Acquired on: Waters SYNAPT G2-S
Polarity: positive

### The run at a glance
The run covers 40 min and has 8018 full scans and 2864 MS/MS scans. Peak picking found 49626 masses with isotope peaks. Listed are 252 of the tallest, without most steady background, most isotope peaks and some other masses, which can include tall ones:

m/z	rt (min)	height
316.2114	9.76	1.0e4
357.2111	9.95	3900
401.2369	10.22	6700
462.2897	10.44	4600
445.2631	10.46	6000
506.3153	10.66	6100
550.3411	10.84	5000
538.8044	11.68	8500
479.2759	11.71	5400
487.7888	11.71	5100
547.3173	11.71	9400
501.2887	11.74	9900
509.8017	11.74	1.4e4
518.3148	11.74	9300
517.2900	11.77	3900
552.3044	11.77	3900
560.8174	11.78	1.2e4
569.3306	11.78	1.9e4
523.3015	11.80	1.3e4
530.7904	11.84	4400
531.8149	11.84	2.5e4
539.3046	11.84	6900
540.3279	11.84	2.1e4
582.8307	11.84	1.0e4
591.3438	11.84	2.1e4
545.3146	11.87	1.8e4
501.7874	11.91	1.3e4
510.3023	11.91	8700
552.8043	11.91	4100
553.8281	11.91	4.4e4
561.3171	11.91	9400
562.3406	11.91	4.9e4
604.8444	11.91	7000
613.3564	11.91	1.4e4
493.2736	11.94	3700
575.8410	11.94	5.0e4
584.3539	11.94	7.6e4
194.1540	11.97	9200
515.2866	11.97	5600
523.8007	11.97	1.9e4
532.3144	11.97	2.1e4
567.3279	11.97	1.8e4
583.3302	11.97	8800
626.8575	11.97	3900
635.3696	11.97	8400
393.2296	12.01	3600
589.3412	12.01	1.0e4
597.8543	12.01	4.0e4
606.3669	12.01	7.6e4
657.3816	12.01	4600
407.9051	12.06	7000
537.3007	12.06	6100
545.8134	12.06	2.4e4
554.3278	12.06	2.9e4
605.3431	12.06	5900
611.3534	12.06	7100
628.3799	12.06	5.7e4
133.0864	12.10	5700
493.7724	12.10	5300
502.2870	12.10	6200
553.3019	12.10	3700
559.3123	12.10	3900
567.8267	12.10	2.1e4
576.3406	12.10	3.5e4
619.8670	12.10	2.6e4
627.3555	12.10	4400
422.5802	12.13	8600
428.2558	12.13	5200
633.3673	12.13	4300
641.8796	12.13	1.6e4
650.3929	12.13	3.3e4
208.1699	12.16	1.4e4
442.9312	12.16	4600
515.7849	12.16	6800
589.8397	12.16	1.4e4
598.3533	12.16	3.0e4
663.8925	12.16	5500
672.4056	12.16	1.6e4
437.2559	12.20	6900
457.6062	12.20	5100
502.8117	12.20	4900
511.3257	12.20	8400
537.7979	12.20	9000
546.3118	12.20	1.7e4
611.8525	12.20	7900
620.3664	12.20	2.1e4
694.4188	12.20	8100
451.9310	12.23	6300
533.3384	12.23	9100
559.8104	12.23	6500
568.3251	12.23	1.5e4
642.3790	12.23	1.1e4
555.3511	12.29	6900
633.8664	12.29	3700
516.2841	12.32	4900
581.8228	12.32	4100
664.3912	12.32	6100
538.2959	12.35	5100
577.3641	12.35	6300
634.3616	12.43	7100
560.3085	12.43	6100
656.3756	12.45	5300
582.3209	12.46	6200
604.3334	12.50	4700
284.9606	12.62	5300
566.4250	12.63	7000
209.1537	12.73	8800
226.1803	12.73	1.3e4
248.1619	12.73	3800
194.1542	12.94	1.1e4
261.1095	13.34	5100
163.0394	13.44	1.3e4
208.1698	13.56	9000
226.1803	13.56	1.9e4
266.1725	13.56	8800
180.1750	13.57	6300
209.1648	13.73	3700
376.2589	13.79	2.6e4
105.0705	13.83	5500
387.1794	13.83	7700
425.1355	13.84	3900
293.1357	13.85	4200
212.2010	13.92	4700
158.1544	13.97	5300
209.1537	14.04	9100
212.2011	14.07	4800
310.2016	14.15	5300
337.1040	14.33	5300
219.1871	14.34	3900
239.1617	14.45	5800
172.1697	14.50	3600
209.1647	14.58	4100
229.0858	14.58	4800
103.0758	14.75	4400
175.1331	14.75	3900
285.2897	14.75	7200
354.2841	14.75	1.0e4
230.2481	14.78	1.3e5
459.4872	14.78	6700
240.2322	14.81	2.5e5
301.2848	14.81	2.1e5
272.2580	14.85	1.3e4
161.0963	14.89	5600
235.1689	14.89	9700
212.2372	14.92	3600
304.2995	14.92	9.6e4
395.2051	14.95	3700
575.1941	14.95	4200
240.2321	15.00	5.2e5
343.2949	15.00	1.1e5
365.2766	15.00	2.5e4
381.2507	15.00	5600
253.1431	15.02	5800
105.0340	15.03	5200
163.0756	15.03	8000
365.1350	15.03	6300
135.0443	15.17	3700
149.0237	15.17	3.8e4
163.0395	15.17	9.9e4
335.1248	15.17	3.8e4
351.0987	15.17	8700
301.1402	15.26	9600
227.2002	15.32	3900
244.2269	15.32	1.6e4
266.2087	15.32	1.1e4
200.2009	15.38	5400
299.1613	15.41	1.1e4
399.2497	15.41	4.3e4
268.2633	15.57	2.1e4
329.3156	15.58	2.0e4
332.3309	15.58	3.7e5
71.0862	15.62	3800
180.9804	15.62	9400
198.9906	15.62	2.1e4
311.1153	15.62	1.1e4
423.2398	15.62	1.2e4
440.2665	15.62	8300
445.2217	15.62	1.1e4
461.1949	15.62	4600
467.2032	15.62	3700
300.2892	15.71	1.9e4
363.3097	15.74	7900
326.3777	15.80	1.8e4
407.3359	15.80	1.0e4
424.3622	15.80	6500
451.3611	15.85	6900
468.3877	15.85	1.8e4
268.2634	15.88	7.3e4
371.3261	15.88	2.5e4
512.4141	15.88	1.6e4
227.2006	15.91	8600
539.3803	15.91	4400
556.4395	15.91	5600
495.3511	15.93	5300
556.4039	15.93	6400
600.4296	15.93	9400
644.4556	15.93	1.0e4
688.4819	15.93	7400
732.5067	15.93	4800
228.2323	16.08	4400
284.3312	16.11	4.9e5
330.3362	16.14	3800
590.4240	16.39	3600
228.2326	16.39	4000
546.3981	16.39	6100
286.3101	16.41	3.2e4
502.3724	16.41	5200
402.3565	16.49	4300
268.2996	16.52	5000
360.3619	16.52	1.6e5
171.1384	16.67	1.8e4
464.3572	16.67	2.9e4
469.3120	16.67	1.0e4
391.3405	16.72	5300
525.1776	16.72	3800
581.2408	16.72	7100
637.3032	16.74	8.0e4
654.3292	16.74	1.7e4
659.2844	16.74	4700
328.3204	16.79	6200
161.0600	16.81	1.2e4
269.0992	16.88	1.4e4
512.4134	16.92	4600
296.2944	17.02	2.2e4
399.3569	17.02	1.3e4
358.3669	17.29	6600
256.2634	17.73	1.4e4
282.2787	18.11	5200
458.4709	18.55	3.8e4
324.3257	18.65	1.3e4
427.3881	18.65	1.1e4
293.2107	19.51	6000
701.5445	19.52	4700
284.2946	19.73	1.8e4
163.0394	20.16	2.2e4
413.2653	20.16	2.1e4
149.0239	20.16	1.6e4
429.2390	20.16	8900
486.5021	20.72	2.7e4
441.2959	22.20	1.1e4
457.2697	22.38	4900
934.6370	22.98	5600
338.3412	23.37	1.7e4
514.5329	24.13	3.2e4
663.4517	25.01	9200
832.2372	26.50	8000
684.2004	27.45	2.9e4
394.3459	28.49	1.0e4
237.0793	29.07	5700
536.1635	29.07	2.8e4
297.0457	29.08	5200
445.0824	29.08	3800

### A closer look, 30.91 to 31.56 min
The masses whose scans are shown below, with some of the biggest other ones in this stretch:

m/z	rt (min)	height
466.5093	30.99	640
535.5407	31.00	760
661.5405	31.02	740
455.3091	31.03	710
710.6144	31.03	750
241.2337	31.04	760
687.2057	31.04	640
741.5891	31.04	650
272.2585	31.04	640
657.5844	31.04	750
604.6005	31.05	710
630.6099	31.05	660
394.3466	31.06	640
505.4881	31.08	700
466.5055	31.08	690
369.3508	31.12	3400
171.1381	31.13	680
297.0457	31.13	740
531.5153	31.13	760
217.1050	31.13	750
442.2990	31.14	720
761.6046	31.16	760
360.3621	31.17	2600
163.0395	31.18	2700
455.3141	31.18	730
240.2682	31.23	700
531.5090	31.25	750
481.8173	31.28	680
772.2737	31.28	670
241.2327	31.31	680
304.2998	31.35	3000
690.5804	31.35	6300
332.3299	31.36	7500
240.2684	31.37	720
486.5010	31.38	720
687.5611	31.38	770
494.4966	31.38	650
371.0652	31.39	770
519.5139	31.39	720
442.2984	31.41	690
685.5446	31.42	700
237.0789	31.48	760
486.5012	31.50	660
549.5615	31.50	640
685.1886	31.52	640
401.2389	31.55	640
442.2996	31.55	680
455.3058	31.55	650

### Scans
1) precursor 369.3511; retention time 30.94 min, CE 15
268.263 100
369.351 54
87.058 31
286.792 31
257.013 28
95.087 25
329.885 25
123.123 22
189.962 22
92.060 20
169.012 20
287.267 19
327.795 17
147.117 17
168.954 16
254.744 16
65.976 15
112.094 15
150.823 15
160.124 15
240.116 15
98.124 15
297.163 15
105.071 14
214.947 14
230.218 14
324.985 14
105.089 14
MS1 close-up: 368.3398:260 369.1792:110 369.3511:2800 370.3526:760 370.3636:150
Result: Low-mass fragments fit 105.089 C5H13O2+. Formula: undetermined. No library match.

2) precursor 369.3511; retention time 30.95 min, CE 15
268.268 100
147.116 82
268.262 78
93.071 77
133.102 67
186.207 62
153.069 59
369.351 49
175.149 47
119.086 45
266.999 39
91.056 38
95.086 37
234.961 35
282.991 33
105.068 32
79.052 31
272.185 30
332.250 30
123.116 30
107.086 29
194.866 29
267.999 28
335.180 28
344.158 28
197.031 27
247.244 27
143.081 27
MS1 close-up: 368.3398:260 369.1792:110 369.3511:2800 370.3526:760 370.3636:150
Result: Tentative composition C27H45+. This spectrum alone may not be enough to confirm it. Much of the strong signal is not assigned to this ion.

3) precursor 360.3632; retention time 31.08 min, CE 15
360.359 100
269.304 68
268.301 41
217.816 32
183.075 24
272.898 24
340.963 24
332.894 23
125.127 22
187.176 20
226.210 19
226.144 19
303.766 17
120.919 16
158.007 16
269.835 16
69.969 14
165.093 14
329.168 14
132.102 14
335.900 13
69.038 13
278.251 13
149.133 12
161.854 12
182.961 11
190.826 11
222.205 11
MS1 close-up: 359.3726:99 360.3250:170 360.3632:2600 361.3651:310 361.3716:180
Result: The ion is C25H46N+. This scan alone may not settle the call. Much of the strong signal is not assigned to this ion.

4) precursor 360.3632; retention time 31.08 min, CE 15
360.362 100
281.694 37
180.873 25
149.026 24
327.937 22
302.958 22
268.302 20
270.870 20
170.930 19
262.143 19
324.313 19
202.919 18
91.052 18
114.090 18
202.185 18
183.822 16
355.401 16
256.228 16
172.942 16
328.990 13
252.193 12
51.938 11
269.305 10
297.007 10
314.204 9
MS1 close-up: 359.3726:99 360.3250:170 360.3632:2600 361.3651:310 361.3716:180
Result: The ion is C25H46N+. This scan alone may not settle the call. Much of the strong signal is not assigned to this ion.

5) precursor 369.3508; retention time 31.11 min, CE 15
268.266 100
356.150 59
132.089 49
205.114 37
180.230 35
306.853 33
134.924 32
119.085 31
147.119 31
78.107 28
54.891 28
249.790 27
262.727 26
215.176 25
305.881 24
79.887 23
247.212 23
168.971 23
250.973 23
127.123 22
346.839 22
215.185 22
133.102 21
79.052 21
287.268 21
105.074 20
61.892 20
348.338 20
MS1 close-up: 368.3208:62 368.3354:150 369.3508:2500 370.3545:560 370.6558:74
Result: Tentative composition C27H45+. This spectrum alone may not be enough to confirm it. Much of the strong signal is not assigned to this ion.

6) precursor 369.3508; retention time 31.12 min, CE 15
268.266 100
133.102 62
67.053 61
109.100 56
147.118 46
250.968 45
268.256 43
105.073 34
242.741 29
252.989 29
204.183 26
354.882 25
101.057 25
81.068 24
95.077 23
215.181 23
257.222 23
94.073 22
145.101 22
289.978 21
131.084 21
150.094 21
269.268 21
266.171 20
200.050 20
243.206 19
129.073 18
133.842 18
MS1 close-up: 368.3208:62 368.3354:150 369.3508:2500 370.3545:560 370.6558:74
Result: Tentative composition C27H45+. This spectrum alone may not be enough to confirm it. Much of the strong signal is not assigned to this ion.

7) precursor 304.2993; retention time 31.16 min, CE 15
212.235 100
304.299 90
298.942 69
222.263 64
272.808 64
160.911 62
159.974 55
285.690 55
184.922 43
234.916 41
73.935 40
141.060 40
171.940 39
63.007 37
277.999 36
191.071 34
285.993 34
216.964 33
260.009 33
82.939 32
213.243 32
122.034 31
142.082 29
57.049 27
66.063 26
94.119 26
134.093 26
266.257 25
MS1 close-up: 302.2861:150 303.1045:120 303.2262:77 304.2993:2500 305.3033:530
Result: [M]+ of C21H38N; a weak lead is Benzododecinium, CCCCCCCCCCCC[N+](C)(C)Cc1ccccc1 or something close to it. Much of the strong signal is not assigned to this ion.

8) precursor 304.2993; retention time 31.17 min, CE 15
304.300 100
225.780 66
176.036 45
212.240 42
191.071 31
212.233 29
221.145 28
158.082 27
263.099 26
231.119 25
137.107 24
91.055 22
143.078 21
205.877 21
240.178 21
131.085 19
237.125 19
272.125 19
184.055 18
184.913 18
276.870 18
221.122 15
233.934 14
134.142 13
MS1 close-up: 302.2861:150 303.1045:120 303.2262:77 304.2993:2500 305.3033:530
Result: Tentative composition C21H38N+. Much of the strong signal is not assigned to this ion.

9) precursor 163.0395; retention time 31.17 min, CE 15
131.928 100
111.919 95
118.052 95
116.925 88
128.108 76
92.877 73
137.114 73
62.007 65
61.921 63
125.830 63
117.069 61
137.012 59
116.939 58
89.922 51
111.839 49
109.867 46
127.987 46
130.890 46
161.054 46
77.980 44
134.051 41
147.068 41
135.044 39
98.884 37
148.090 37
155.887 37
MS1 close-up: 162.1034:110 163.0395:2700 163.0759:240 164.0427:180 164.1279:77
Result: The ion is C9H7O3+. This scan alone may not settle the call. Much of the strong signal is not assigned to this ion.

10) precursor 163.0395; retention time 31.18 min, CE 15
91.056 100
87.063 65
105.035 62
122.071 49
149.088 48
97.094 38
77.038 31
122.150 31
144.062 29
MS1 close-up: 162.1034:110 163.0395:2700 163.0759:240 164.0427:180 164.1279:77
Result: The ion is C9H7O3+. This scan alone may not settle the call. Much of the strong signal is not assigned to this ion.

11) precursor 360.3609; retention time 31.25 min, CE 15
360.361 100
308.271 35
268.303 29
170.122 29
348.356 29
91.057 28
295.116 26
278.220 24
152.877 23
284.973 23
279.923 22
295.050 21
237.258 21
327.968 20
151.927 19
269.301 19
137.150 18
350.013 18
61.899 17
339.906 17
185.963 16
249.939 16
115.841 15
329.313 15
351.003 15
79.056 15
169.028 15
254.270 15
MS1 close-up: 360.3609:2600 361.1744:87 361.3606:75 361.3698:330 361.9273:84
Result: The ion is C25H46N+. This scan alone may not settle the call. Much of the strong signal is not assigned to this ion.

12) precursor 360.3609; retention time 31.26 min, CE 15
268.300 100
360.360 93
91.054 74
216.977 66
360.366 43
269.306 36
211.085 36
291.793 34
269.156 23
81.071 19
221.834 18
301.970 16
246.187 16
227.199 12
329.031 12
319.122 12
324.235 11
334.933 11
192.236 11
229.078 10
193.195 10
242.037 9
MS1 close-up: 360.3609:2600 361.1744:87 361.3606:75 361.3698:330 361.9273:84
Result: [M]+ of C25H46N; a weak lead is Cetalkonium, CCCCCCCCCCCCCCCC[N+](C)(C)Cc1ccccc1 or something close to it.

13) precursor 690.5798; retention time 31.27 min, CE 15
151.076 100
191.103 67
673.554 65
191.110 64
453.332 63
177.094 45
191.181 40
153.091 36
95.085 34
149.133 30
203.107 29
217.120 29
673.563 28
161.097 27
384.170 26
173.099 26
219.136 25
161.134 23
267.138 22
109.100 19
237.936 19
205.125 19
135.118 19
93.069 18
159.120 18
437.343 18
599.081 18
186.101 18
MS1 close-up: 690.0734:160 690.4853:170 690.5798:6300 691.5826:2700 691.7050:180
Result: Losses from the precursor: NH3 to 673.554. Low-mass fragments fit 149.133 C11H17+, 135.118 C10H15+. Formula: undetermined. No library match.

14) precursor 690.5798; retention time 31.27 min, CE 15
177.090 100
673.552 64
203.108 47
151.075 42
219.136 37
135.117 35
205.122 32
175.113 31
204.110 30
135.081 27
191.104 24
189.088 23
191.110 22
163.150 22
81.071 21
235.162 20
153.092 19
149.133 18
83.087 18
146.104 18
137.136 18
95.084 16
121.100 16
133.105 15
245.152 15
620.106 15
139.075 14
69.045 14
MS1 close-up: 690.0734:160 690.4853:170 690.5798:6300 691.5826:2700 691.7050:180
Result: Losses from the precursor: NH3 to 673.552. Low-mass fragments fit 149.133 C11H17+, 135.117 C10H15+, 83.087 C6H11+, 81.071 C6H9+, 69.045 C3H5N2+. Formula: undetermined. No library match.

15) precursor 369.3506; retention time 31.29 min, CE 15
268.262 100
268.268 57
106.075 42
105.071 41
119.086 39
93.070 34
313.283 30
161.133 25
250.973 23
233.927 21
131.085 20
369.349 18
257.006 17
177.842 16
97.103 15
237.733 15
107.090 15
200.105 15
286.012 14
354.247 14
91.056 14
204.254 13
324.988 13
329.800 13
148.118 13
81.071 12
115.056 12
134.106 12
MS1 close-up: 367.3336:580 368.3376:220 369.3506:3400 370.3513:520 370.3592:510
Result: Tentative composition C27H45+. This spectrum alone may not be enough to confirm it. Much of the strong signal is not assigned to this ion.

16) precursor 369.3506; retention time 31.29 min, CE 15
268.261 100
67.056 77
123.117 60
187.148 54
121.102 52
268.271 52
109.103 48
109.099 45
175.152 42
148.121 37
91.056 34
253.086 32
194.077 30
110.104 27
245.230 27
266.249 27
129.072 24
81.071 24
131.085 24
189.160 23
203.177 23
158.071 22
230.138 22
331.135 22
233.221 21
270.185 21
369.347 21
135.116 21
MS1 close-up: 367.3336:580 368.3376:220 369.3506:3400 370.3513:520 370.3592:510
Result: Tentative composition C27H45+. This spectrum alone may not be enough to confirm it. Much of the strong signal is not assigned to this ion.

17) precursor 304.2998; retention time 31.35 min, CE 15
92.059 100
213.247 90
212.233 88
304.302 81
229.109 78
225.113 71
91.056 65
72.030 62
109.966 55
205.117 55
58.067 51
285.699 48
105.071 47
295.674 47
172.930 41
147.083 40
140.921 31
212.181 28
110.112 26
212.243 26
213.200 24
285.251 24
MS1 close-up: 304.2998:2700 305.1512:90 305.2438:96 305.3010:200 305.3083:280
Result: Tentative composition C21H38N+. Much of the strong signal is not assigned to this ion.

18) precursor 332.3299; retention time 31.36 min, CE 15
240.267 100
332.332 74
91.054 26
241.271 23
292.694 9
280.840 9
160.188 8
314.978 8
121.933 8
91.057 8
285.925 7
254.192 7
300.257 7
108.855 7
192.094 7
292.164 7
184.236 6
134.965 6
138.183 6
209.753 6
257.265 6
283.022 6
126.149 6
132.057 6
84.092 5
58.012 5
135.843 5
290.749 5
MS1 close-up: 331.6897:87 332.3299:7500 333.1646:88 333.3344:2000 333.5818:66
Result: [M]+ of C23H42N; a weak lead is Benzyl-dimethyl-tetradecylammonium, CCCCCCCCCCCCCC[N+](C)(C)Cc1ccccc1 or something close to it. Class: Benzene and substituted derivatives.
Peak assignments:
m/z 91.054 C7H7+
m/z 240.267 C16H34N+ (loss of C7H8)
m/z 332.332 precursor

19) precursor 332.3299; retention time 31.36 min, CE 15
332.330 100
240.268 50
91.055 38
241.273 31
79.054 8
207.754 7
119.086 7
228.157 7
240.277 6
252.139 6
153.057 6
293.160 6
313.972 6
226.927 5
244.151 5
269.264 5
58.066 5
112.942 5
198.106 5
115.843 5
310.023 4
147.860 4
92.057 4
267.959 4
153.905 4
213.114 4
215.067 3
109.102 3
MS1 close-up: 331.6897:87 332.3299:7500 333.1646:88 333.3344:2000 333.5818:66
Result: [M]+ of C23H42N; a weak lead is Benzyl-dimethyl-tetradecylammonium, CCCCCCCCCCCCCC[N+](C)(C)Cc1ccccc1 or something close to it. Class: Benzene and substituted derivatives.
Peak assignments:
m/z 58.066 C3H8N+
m/z 79.054 C6H7+
m/z 91.055 C7H7+
m/z 109.102 C8H13+
m/z 119.086 C9H11+
m/z 240.268 C16H34N+ (loss of C7H8)
m/z 332.330 precursor

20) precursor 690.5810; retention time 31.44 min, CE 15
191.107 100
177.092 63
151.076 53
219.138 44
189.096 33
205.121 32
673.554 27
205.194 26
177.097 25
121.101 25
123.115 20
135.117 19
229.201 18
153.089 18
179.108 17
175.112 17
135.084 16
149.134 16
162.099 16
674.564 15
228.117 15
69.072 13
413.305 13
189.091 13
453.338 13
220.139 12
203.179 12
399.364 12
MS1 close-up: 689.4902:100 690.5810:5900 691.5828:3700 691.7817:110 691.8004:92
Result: Losses from the precursor: NH3 to 673.554. Low-mass fragments fit 135.117 C10H15+, 121.101 C9H13+. Formula: undetermined. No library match.

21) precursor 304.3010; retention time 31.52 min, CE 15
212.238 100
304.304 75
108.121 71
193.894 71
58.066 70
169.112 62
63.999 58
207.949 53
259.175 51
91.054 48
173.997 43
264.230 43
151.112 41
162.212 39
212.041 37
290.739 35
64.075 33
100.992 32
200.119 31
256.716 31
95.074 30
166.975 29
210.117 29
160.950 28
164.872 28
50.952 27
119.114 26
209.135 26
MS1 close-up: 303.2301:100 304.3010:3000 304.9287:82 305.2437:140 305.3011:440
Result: Low-mass fragments fit 58.066 C3H8N+. Formula: undetermined. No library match.

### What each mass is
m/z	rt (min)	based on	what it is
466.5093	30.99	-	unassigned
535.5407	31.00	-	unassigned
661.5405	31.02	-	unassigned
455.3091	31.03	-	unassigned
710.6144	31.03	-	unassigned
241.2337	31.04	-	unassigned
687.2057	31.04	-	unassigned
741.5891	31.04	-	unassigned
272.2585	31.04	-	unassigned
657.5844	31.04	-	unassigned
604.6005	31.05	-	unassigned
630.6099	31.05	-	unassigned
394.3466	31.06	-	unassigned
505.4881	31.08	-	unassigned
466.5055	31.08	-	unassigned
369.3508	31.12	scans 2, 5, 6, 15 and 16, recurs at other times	tentatively C27H45+ (the spectrum may be mixed) (perhaps background, or a peak's tail)
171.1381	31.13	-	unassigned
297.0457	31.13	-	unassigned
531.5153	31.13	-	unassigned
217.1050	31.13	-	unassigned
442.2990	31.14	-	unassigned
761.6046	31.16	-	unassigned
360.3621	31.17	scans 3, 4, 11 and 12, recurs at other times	tentatively Cetalkonium or an isomer, C25H46N [M]+, usually a lab contaminant (perhaps background, or a peak's tail)
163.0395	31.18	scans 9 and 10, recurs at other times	probably C9H7O3+ (the spectrum may be mixed) (perhaps background, or a peak's tail)
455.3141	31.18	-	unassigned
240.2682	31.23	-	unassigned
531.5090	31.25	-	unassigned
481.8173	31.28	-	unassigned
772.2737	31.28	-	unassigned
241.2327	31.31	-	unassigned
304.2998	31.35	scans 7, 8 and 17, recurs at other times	tentatively Benzododecinium or an isomer, C21H38N [M]+ (the spectrum may be mixed), usually a lab contaminant (perhaps background, or a peak's tail)
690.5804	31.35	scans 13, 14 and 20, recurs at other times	unassigned (perhaps background, or a peak's tail)
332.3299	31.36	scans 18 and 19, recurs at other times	tentatively Benzyl-dimethyl-tetradecylammonium or an isomer, C23H42N [M]+, usually a lab contaminant (perhaps background, or a peak's tail)
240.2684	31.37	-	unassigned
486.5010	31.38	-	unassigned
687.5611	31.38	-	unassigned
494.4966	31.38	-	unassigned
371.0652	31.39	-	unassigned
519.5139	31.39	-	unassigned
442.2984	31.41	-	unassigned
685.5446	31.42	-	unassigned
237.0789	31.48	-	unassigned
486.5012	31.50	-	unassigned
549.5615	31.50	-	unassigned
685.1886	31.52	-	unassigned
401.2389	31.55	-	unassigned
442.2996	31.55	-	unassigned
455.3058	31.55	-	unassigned